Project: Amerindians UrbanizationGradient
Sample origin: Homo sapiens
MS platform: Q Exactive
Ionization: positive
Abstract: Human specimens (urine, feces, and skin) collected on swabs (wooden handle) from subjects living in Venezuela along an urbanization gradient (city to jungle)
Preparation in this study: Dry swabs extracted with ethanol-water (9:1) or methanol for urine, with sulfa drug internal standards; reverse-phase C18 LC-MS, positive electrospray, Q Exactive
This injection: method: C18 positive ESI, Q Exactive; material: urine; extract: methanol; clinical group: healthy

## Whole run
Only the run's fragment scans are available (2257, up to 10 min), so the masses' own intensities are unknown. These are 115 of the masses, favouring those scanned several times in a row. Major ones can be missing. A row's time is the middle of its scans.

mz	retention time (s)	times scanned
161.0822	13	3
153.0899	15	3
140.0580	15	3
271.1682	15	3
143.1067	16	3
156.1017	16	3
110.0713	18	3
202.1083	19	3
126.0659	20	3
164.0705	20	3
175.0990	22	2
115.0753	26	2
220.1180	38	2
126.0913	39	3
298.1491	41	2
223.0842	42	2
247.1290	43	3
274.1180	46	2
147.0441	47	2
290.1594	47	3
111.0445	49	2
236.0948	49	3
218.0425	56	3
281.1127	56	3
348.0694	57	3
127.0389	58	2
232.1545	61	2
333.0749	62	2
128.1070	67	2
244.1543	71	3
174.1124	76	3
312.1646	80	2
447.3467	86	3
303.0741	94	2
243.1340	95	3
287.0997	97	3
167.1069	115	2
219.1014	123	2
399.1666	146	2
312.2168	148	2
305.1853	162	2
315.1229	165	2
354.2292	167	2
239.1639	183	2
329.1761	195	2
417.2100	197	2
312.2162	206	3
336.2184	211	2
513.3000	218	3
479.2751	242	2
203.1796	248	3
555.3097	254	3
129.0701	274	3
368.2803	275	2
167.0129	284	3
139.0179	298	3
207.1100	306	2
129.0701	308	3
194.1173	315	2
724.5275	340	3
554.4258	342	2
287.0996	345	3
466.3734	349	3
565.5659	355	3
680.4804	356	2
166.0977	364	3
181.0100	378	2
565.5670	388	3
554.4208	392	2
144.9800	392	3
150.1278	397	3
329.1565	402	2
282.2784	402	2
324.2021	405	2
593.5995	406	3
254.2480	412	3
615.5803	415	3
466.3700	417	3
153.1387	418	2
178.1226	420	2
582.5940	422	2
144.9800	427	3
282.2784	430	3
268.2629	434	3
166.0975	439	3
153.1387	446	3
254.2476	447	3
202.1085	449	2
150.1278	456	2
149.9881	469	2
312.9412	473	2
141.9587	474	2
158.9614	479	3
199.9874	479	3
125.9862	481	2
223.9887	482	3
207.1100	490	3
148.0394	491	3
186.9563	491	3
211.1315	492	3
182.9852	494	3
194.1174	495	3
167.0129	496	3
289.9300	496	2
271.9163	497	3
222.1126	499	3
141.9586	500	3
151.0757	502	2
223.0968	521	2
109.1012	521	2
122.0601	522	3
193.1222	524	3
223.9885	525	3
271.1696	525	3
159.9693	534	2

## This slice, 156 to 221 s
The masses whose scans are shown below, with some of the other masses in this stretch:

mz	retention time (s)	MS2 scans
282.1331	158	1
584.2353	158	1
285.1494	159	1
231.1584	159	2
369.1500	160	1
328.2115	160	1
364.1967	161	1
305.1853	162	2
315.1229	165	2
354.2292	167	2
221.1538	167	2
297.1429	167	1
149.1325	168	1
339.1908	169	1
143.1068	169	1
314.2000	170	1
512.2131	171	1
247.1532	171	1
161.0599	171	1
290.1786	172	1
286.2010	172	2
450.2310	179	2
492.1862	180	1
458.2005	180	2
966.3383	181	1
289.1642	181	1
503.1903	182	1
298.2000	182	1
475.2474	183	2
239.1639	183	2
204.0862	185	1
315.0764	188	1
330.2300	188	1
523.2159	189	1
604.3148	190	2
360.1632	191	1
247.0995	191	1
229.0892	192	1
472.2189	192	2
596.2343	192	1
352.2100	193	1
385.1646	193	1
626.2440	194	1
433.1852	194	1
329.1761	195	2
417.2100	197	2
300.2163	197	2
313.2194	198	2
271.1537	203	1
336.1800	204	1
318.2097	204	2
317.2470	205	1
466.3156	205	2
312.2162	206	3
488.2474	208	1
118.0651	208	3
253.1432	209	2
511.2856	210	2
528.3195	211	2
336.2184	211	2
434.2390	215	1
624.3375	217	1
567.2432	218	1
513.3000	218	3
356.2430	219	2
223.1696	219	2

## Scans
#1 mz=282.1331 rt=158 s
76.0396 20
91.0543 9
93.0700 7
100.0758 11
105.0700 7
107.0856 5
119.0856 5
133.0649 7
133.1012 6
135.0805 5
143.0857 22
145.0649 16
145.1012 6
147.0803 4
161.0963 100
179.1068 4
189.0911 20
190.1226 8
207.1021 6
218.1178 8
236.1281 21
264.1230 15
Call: C14H20NO5+; most likely C14H19NO5 as [M+H]+. No structure assigned. Class: Carboxylic acids and derivatives.
Fragment ions:
- 264.1230 C14H18NO4+ (H2O lost)
- 236.1281 C13H18NO3+ (CH2O2 lost)
- 218.1178 C13H16NO2+ (CH2O2 + H2O lost)
- 207.1021 C12H15O3+ (C2H5NO2 lost)
- 190.1226 C12H16NO+ (C2H4O4 lost)
- 189.0911 C12H13O2+ (C2H7NO3 lost)
- 179.1068 C11H15O2+
- 161.0963 C11H13O+
- 147.0803 C10H11O+
- 145.1012 C11H13+
- 145.0649 C10H9O+
- 143.0857 C11H11+
- 135.0805 C9H11O+
- 133.1012 C10H13+
- 133.0649 C9H9O+
- 119.0856 C9H11+
- 107.0856 C8H11+
- 105.0700 C8H9+
- 100.0758 C5H10NO+
- 93.0700 C7H9+
- 91.0543 C7H7+
- 76.0396 C2H6NO2+

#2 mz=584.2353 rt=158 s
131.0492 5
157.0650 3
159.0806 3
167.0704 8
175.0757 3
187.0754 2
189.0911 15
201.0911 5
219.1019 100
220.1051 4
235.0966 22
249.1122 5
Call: Level 3: related to the [M+NH4]+ ion of Isolariciresinol 9'-O-glucoside, COc1cc(C2c3cc(O)c(OC)cc3CC(CO)C2COC2OC(CO)C(O)C(O)C2O)ccc1O, with +CO2 (+43.9898 Da). So [M+NH4]+ of C27H34O13. Most simply a carboxyl group added, position undetermined. The scaffold is a hypothesis.
Fragment ions:
- 235.0966 C13H15O4+
- 219.1019 C13H15O3+
- 201.0911 C13H13O2+
- 189.0911 C12H13O2+
- 187.0754 C12H11O2+
- 175.0757 C11H11O2+
- 159.0806 C11H11O+
- 157.0650 C11H9O+
- 131.0492 C9H7O+

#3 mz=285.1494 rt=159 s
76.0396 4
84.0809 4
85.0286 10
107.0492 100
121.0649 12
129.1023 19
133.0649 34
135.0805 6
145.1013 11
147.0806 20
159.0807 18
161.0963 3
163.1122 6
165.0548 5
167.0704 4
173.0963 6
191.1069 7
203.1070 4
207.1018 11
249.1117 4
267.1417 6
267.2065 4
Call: The ion is best explained as C18H21O3+.
Fragment ions:
- 207.1018 C12H15O3+ (C6H6 lost)
- 191.1069 C12H15O2+ (C6H6O lost)
- 173.0963 C12H13O+
- 165.0548 C9H9O3+
- 163.1122 C11H15O+
- 159.0807 C11H11O+
- 147.0806 C10H11O+
- 145.1013 C11H13+
- 135.0805 C9H11O+
- 133.0649 C9H9O+
- 121.0649 C8H9O+
- 107.0492 C7H7O+
- 85.0286 C4H5O2+

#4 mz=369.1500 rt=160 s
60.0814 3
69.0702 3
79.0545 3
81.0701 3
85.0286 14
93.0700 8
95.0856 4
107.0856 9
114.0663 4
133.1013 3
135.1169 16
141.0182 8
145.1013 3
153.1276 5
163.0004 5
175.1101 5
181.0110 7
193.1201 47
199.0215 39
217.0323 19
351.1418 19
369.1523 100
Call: C16H26NaO8+; most likely C16H26O8 as [M+Na]+. No structure assigned.
Fragment ions:
- 369.1523 C16H26NaO8+ precursor
- 351.1418 C16H24NaO7+ (H2O lost)
- 217.0323 C6H10NaO7+
- 199.0215 C6H8NaO6+
- 193.1201 C10H18NaO2+
- 181.0110 C6H6NaO5+
- 175.1101 C10H16NaO+
- 163.0004 C6H4NaO4+
- 153.1276 C10H17O+
- 145.1013 C11H13+
- 141.0182 C6H5O4+
- 135.1169 C10H15+
- 133.1013 C10H13+
- 107.0856 C8H11+
- 95.0856 C7H11+
- 93.0700 C7H9+
- 85.0286 C4H5O2+
- 81.0701 C6H9+
- 79.0545 C6H7+
- 69.0702 C5H9+

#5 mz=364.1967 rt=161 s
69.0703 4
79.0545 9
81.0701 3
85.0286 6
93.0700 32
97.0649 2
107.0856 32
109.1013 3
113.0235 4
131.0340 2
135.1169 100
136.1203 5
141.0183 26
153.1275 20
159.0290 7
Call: Level 3: related to the [M+NH4]+ ion of 2-(hydroxymethyl)-6-[4-(hydroxymethyl)-1-propan-2-ylcyclohex-3-en-1-yl]oxyoxane-3,4,5-triol, CC(C)C1(OC2OC(CO)C(O)C(O)C2O)CC=C(CO)CC1, with +O -H2 (+13.9793 Da). Ion C16H30NO8+, neutral C16H26O8. Suggests CH2 oxidized to a carbonyl. The link is tentative.
Fragment ions:
- 159.0290 C6H7O5+
- 153.1275 C10H17O+
- 141.0183 C6H5O4+
- 135.1169 C10H15+
- 109.1013 C8H13+
- 107.0856 C8H11+
- 97.0649 C6H9O+
- 93.0700 C7H9+
- 85.0286 C4H5O2+
- 81.0701 C6H9+
- 79.0545 C6H7+

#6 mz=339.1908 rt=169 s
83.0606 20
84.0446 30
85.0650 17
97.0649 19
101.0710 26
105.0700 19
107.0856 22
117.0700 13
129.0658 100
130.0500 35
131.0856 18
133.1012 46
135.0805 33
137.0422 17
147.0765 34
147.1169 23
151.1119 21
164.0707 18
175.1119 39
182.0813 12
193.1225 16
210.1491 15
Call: C17H27N2O5+; most likely C17H26N2O5 as [M+H]+. No structure assigned. Class: Carboxylic acids and derivatives.
Fragment ions:
- 210.1491 C12H20NO2+
- 193.1225 C12H17O2+
- 182.0813 C9H12NO3+
- 175.1119 C12H15O+
- 164.0707 C9H10NO2+
- 151.1119 C10H15O+
- 147.1169 C11H15+
- 147.0765 C5H11N2O3+
- 135.0805 C9H11O+
- 133.1012 C10H13+
- 131.0856 C10H11+
- 130.0500 C5H8NO3+
- 129.0658 C5H9N2O2+
- 117.0700 C9H9+
- 107.0856 C8H11+
- 105.0700 C8H9+
- 101.0710 C4H9N2O+
- 97.0649 C6H9O+
- 85.0650 C5H9O+
- 84.0446 C4H6NO+
- 83.0606 C4H7N2+

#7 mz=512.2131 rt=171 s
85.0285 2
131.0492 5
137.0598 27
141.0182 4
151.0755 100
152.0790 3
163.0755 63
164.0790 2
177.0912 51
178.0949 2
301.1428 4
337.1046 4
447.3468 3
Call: C24H34NO11+; most likely C24H30O11 as [M+NH4]+. No structure assigned.
Fragment ions:
- 177.0912 C11H13O2+
- 163.0755 C10H11O2+
- 151.0755 C9H11O2+
- 137.0598 C8H9O2+
- 131.0492 C9H7O+

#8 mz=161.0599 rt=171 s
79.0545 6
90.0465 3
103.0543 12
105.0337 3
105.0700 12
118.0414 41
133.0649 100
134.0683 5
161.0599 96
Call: C10H10O3, seen as [M+H-H2O]+. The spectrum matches 4-Methoxycinnamic acid, COc1ccc(C=CC(=O)O)cc1 (MSI level 2). Class: Phenylpropanoids and polyketides / Cinnamic acids and derivatives.
Fragment ions:
- 161.0599 C10H9O2+ precursor
- 133.0649 C9H9O+ (CO lost)
- 118.0414 C8H6O+•
- 105.0700 C8H9+ (C2O2 lost)
- 103.0543 C8H7+ (C2H2O2 lost)
- 79.0545 C6H7+ (C4H2O2 lost)

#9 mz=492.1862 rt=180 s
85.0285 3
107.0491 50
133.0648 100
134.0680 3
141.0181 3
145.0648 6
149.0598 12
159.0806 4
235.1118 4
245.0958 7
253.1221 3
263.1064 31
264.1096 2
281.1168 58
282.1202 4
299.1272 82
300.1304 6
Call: Tentatively Enterolactone 3''-glucuronide, O=C1OCC(Cc2cccc(OC3OC(C(=O)O)C(O)C(O)C3O)c2)C1Cc1cccc(O)c1 or a related isomer (C24H26O10, [M+NH4]+). Class: Lignan glycosides.
Fragment ions:
- 299.1272 C18H19O4+
- 281.1168 C18H17O3+
- 263.1064 C18H15O2+
- 245.0958 C18H13O+
- 149.0598 C9H9O2+
- 145.0648 C10H9O+
- 133.0648 C9H9O+
- 107.0491 C7H7O+
Ranked candidates for C24H26O10 [M+NH4]+:
- Enterolactone 3''-glucuronide, O=C1OCC(Cc2cccc(OC3OC(C(=O)O)C(O)C(O)C3O)c2)C1Cc1cccc(O)c1 26%
- Enterolactone 3'-glucuronide, O=C1OCC(Cc2cccc(O)c2)C1Cc1cccc(OC2OC(C(=O)O)C(O)C(O)C2O)c1 24%
- other 50%

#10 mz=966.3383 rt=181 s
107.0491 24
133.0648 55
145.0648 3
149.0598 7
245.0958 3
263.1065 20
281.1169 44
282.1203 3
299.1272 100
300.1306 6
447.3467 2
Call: Appears at about the same time as scan 9, and the two masses fit one molecule, C24H26O10, as [M+NH4]+ there and [2M+NH4]+ here. That would make the ion C48H56NO20+.
Fragment ions:
- 299.1272 C18H19O4+
- 281.1169 C18H17O3+
- 263.1065 C18H15O2+
- 149.0598 C9H9O2+
- 133.0648 C9H9O+
- 107.0491 C7H7O+

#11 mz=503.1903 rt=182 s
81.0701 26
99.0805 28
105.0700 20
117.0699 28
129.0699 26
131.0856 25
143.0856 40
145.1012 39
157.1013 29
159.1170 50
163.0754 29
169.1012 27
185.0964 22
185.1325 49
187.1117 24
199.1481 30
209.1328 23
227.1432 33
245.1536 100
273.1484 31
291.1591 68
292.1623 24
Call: Tentative formulas, best first: C26H31O10+, score 0.68. Under C26H31O10+: fragment formulas: 291.1591 C17H23O4+, 273.1484 C17H21O3+, 245.1536 C16H21O2+, 227.1432 C16H19O+, 209.1328 C16H17+, 199.1481 C15H19+, 187.1117 C13H15O+, 185.1325 C14H17+, 185.0964 C13H13O+, 169.1012 C13H13+, 163.0754 C10H11O2+, 159.1170 C12H15+, 157.1013 C12H13+, 145.1012 C11H13+, 143.0856 C11H11+, 131.0856 C10H11+, 129.0699 C10H9+, 117.0699 C9H9+, 105.0700 C8H9+, 99.0805 C6H11O+, 81.0701 C6H9+.

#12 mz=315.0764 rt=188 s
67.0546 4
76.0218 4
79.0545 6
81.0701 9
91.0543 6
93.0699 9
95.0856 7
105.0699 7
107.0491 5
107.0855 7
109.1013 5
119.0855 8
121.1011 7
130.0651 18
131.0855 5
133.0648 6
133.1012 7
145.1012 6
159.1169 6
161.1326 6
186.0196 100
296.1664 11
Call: Small ions: 145.1012 C11H13+, 133.1012 C10H13+, 131.0855 C10H11+, 130.0651 C9H8N+, 119.0855 C9H11+, 107.0855 C8H11+, 105.0699 C8H9+, 95.0856 C7H11+, 93.0699 C7H9+, 91.0543 C7H7+, 81.0701 C6H9+, 79.0545 C6H7+. Commonly read as 130.0651 (indole methylene), though other structures fit. Tentative formulas, best first: C11H15N4O5S+, score 0.10.

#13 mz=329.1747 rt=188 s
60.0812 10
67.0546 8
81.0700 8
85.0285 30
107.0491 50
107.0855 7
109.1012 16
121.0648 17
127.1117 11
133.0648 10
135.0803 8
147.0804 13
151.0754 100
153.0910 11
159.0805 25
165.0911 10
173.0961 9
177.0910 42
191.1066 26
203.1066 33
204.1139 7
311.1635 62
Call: The ion is C20H25O4+.
Fragment ions:
- 311.1635 C20H23O3+ (H2O lost)
- 203.1066 C13H15O2+
- 191.1066 C12H15O2+
- 177.0910 C11H13O2+
- 173.0961 C12H13O+
- 165.0911 C10H13O2+
- 159.0805 C11H11O+
- 153.0910 C9H13O2+
- 151.0754 C9H11O2+
- 147.0804 C10H11O+
- 135.0803 C9H11O+
- 133.0648 C9H9O+
- 127.1117 C8H15O+
- 121.0648 C8H9O+
- 109.1012 C8H13+
- 107.0855 C8H11+
- 107.0491 C7H7O+
- 85.0285 C4H5O2+
- 81.0700 C6H9+
- 67.0546 C5H7+

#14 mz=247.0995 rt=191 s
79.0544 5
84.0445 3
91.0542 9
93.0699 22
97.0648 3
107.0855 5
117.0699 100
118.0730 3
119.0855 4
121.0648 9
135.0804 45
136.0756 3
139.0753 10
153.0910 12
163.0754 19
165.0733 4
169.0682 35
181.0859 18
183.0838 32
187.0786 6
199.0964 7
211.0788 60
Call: C11H19O4S+; most likely C11H18O4S as [M+H]+. No structure assigned.
Fragment ions:
- 211.0788 C11H15O2S+ (2 H2O lost)
- 199.0964 C10H15O4+ (CH4S lost)
- 187.0786 C9H15O2S+ (C2H4O2 lost)
- 183.0838 C10H15OS+ (CH2O2 + H2O lost)
- 181.0859 C10H13O3+
- 169.0682 C9H13OS+ (C2H6O3 lost)
- 165.0733 C10H13S+
- 163.0754 C10H11O2+
- 153.0910 C9H13O2+ (C2H6O2S lost)
- 139.0753 C8H11O2+
- 135.0804 C9H11O+
- 121.0648 C8H9O+
- 119.0855 C9H11+
- 117.0699 C9H9+
- 107.0855 C8H11+
- 93.0699 C7H9+
- 91.0542 C7H7+
- 79.0544 C6H7+

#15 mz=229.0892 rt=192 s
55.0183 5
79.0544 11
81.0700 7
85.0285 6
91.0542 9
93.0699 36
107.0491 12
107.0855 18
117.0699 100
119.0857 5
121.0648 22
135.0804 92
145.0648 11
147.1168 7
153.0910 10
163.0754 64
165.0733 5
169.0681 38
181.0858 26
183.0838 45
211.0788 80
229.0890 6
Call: Elutes with scan 14, and the two masses fit one molecule, C11H18O4S, as [M+H]+ there and [M+H-H2O]+ here. So this ion is probably C11H17O3S+.
Fragment ions:
- 229.0890 C11H17O3S+ precursor
- 211.0788 C11H15O2S+ (H2O lost)
- 183.0838 C10H15OS+ (CH2O2 lost)
- 181.0858 C10H13O3+ (CH4S lost)
- 169.0681 C9H13OS+ (C2H4O2 lost)
- 165.0733 C10H13S+ (CH2O2 + H2O lost)
- 163.0754 C10H11O2+
- 153.0910 C9H13O2+ (C2H4OS lost)
- 147.1168 C11H15+ (H2O3S lost)
- 145.0648 C10H9O+
- 135.0804 C9H11O+ (C2H6O2S lost)
- 121.0648 C8H9O+
- 119.0857 C9H11+
- 117.0699 C9H9+
- 107.0855 C8H11+
- 107.0491 C7H7O+
- 93.0699 C7H9+
- 91.0542 C7H7+
- 85.0285 C4H5O2+
- 81.0700 C6H9+
- 79.0544 C6H7+
- 55.0183 C3H3O+

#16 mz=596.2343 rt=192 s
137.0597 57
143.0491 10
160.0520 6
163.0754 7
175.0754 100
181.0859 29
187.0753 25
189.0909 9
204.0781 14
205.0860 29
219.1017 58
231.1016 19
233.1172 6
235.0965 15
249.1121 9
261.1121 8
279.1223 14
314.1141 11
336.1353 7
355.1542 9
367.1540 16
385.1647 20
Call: C28H38NO13+; most likely C28H34O13 as [M+NH4]+. No structure assigned. Class: Lignan glycosides.
Fragment ions:
- 385.1647 C22H25O6+
- 367.1540 C22H23O5+
- 355.1542 C21H23O5+
- 314.1141 C18H18O5+•
- 279.1223 C15H19O5+
- 261.1121 C15H17O4+
- 249.1121 C14H17O4+
- 235.0965 C13H15O4+
- 233.1172 C14H17O3+
- 231.1016 C14H15O3+
- 219.1017 C13H15O3+
- 205.0860 C12H13O3+
- 204.0781 C12H12O3+•
- 189.0909 C12H13O2+
- 187.0753 C12H11O2+
- 181.0859 C10H13O3+
- 175.0754 C11H11O2+
- 163.0754 C10H11O2+
- 143.0491 C10H7O+
- 137.0597 C8H9O2+
Ranked candidates for C28H34O13 [M+NH4]+:
- COc1cc(C2OCC3C(c4cc(OC)c(OC)c(OC)c4)OCC23)ccc1OC1OC(C(=O)O)C(O)C(O)C1O (in silico) 20%
- other 80%

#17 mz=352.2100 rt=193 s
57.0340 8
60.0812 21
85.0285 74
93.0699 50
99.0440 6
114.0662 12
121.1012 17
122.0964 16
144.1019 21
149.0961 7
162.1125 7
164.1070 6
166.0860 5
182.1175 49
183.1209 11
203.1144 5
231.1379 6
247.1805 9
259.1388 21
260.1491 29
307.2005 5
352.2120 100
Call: Probably CAR 10:1;O, C17H31NO5, as [M+Na]+. Another ion of the same compound would help confirm this.
Fragment ions:
- 352.2120 C17H31NNaO5+ precursor
- 260.1491 C12H22NO5+ (C5H9Na lost)
- 231.1379 C15H19O2+
- 182.1175 C10H16NO2+
- 166.0860 C9H12NO2+
- 164.1070 C10H14NO+
- 162.1125 C7H16NO3+
- 149.0961 C10H13O+
- 144.1019 C7H14NO2+
- 122.0964 C8H12N+
- 121.1012 C9H13+
- 99.0440 C5H7O2+
- 93.0699 C7H9+
- 85.0285 C4H5O2+
- 60.0812 C3H10N+
- 57.0340 C3H5O+

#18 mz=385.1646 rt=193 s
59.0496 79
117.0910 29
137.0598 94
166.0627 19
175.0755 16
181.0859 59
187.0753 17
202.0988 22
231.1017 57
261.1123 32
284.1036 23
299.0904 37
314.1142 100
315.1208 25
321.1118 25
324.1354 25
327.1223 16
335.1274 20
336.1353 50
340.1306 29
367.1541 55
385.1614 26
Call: The ion is C22H25O6+. Class: Furanoid lignans.
Fragment ions:
- 385.1614 C22H25O6+ precursor
- 367.1541 C22H23O5+ (H2O lost)
- 340.1306 C20H20O5+•
- 336.1353 C21H20O4+•
- 335.1274 C21H19O4+
- 327.1223 C19H19O5+ (C3H6O lost)
- 324.1354 C20H20O4+•
- 321.1118 C20H17O4+
- 314.1142 C18H18O5+•
- 299.0904 C17H15O5+ (C5H10O lost)
- 284.1036 C17H16O4+•
- 261.1123 C15H17O4+
- 231.1017 C14H15O3+
- 202.0988 C13H14O2+•
- 187.0753 C12H11O2+
- 181.0859 C10H13O3+
- 175.0755 C11H11O2+
- 166.0627 C9H10O3+•
- 137.0598 C8H9O2+
- 117.0910 C6H13O2+
- 59.0496 C3H7O+

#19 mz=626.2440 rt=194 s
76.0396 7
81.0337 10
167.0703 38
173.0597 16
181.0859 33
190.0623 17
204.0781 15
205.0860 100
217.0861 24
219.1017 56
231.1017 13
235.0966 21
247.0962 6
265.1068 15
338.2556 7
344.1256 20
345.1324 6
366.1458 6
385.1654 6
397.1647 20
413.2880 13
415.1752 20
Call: C29H40NO14+; most likely C29H36O14 as [M+NH4]+. No structure assigned. Class: Lignan glycosides.
Fragment ions:
- 415.1752 C23H27O7+
- 397.1647 C23H25O6+
- 385.1654 C22H25O6+
- 345.1324 C19H21O6+
- 344.1256 C19H20O6+•
- 265.1068 C14H17O5+
- 247.0962 C14H15O4+
- 235.0966 C13H15O4+
- 231.1017 C14H15O3+
- 219.1017 C13H15O3+
- 217.0861 C13H13O3+
- 205.0860 C12H13O3+
- 204.0781 C12H12O3+•
- 190.0623 C11H10O3+•
- 181.0859 C10H13O3+
- 173.0597 C11H9O2+
- 167.0703 C9H11O3+
- 81.0337 C5H5O+

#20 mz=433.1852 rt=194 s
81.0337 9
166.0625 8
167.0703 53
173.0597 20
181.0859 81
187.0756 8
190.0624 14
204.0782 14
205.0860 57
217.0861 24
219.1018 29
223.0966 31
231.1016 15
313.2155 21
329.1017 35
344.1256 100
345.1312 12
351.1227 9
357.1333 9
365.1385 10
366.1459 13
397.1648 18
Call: Tentatively De-4'-O-methylyangambin, COc1cc(C2OCC3C(c4cc(OC)c(OC)c(OC)c4)OCC23)cc(OC)c1O or a related isomer (C23H28O8, [M+H]+). Class: Furanoid lignans.
Fragment ions:
- 397.1648 C23H25O6+ (2 H2O lost)
- 366.1459 C22H22O5+•
- 365.1385 C22H21O5+
- 357.1333 C20H21O6+ (C3H8O2 lost)
- 351.1227 C21H19O5+
- 344.1256 C19H20O6+•
- 329.1017 C18H17O6+
- 231.1016 C14H15O3+
- 223.0966 C12H15O4+
- 219.1018 C13H15O3+
- 217.0861 C13H13O3+
- 205.0860 C12H13O3+
- 204.0782 C12H12O3+•
- 190.0624 C11H10O3+•
- 187.0756 C12H11O2+
- 181.0859 C10H13O3+
- 173.0597 C11H9O2+
- 167.0703 C9H11O3+
- 81.0337 C5H5O+
Ranked candidates for C23H28O8 [M+H]+:
- De-4'-O-methylyangambin, COc1cc(C2OCC3C(c4cc(OC)c(OC)c(OC)c4)OCC23)cc(OC)c1O 9%
- COc1cc(C2OCC3C(c4cc(OC)c(OC)c(OC)c4)OCC23)cc(O)c1OC 5%
- other 86%

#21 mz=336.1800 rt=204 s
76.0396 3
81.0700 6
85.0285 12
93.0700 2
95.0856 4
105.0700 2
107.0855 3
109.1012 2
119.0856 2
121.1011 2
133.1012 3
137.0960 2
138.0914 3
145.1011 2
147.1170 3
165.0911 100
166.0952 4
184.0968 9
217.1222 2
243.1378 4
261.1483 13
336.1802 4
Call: The ion is C18H26NO5+. Class: Carboxylic acids and derivatives.
Fragment ions:
- 336.1802 C18H26NO5+ precursor
- 261.1483 C16H21O3+ (C2H5NO2 lost)
- 243.1378 C16H19O2+ (C2H7NO3 lost)
- 184.0968 C9H14NO3+
- 165.0911 C10H13O2+
- 85.0285 C4H5O2+
- 81.0700 C6H9+

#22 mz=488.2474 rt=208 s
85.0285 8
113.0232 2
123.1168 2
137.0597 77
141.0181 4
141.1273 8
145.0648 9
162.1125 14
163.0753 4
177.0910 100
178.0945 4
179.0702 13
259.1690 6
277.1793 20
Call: Tentatively CCCCCC(O)CC(=O)CCc1ccc(OC2OC(C(=O)O)C(O)C(O)C2O)c(OC)c1 or a related isomer (C23H34O10, [M+NH4]+). Class: Fatty Acyls.
Fragment ions:
- 277.1793 C17H25O3+
- 259.1690 C17H23O2+
- 179.0702 C10H11O3+
- 177.0910 C11H13O2+
- 162.1125 C7H16NO3+
- 145.0648 C10H9O+
- 141.1273 C9H17O+
- 141.0181 C6H5O4+
- 137.0597 C8H9O2+
- 85.0285 C4H5O2+
Ranked candidates for C23H34O10 [M+NH4]+:
- CCCCCC(O)CC(=O)CCc1ccc(OC2OC(C(=O)O)C(O)C(O)C2O)c(OC)c1 15%
- other 85%

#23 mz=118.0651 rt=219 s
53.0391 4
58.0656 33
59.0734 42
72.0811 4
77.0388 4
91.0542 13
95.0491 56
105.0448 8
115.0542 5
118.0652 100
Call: The ion is C8H8N+.

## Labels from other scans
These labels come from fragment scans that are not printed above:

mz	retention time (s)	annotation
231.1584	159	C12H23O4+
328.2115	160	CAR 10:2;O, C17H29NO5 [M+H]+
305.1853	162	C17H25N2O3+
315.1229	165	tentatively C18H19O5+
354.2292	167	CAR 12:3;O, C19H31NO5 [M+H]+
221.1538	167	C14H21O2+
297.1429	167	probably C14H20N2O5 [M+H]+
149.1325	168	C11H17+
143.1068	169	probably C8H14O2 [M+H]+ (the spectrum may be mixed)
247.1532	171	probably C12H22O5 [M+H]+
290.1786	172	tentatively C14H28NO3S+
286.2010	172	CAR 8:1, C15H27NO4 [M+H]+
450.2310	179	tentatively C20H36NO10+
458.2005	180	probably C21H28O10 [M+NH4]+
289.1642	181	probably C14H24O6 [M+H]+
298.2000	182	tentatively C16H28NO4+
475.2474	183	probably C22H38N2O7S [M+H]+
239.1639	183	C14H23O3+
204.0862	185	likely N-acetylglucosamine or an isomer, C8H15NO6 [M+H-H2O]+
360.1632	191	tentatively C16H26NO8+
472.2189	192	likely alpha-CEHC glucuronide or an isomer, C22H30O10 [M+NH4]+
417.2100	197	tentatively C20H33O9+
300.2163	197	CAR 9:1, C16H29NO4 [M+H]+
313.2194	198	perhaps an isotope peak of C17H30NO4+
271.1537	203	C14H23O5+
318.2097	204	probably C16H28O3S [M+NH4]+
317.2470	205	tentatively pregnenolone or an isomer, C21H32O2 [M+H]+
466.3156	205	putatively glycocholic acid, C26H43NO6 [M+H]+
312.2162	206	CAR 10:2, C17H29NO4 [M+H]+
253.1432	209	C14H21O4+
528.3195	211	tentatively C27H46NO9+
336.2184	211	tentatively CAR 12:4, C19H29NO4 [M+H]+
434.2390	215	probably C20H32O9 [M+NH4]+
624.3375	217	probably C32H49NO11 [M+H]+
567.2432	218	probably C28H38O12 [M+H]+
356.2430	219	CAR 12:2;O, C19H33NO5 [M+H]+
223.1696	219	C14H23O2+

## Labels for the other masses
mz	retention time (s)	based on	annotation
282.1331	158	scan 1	probably C14H19NO5 [M+H]+
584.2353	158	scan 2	probably C27H34O13 [M+NH4]+
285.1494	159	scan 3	C18H21O3+
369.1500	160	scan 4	probably C16H26O8 [M+Na]+
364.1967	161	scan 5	probably C16H26O8 [M+NH4]+
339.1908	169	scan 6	probably C17H26N2O5 [M+H]+
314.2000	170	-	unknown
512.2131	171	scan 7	probably C24H30O11 [M+NH4]+
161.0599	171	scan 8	putatively 4-Methoxycinnamic acid, C10H10O3 [M+H-H2O]+
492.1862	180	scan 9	tentatively Enterolactone 3''-glucuronide or an isomer, C24H26O10 [M+NH4]+
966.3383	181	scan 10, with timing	probably [2M+NH4]+ of the molecule that gives 492.1862 (tentatively Enterolactone 3''-glucuronide or an isomer)
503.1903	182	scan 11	unknown
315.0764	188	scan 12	unknown
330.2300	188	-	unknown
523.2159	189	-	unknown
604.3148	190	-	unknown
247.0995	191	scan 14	probably C11H18O4S [M+H]+
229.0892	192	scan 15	C11H17O3S+
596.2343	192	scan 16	probably C28H34O13 [M+NH4]+
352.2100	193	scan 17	likely CAR 10:1;O, C17H31NO5 [M+Na]+
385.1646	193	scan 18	C22H25O6+
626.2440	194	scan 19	probably C29H36O14 [M+NH4]+
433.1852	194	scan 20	tentatively De-4'-O-methylyangambin or an isomer, C23H28O8 [M+H]+
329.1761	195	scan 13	C20H25O4+
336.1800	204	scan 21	C18H26NO5+
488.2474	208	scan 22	tentatively CCCCCC(O)CC(=O)CCc1ccc(OC2OC(C(=O)O)C(O)C(O)C2O)c(OC)c1 or an isomer, C23H34O10 [M+NH4]+
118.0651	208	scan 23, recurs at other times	probably C8H8N+ (perhaps background, or a peak's tail)
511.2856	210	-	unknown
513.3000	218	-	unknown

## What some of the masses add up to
- At 180 s, 2 masses probably come from one molecule, tentatively Enterolactone 3''-glucuronide or an isomer (C24H26O10): 492.1862 [M+NH4]+ and 966.3383 [2M+NH4]+.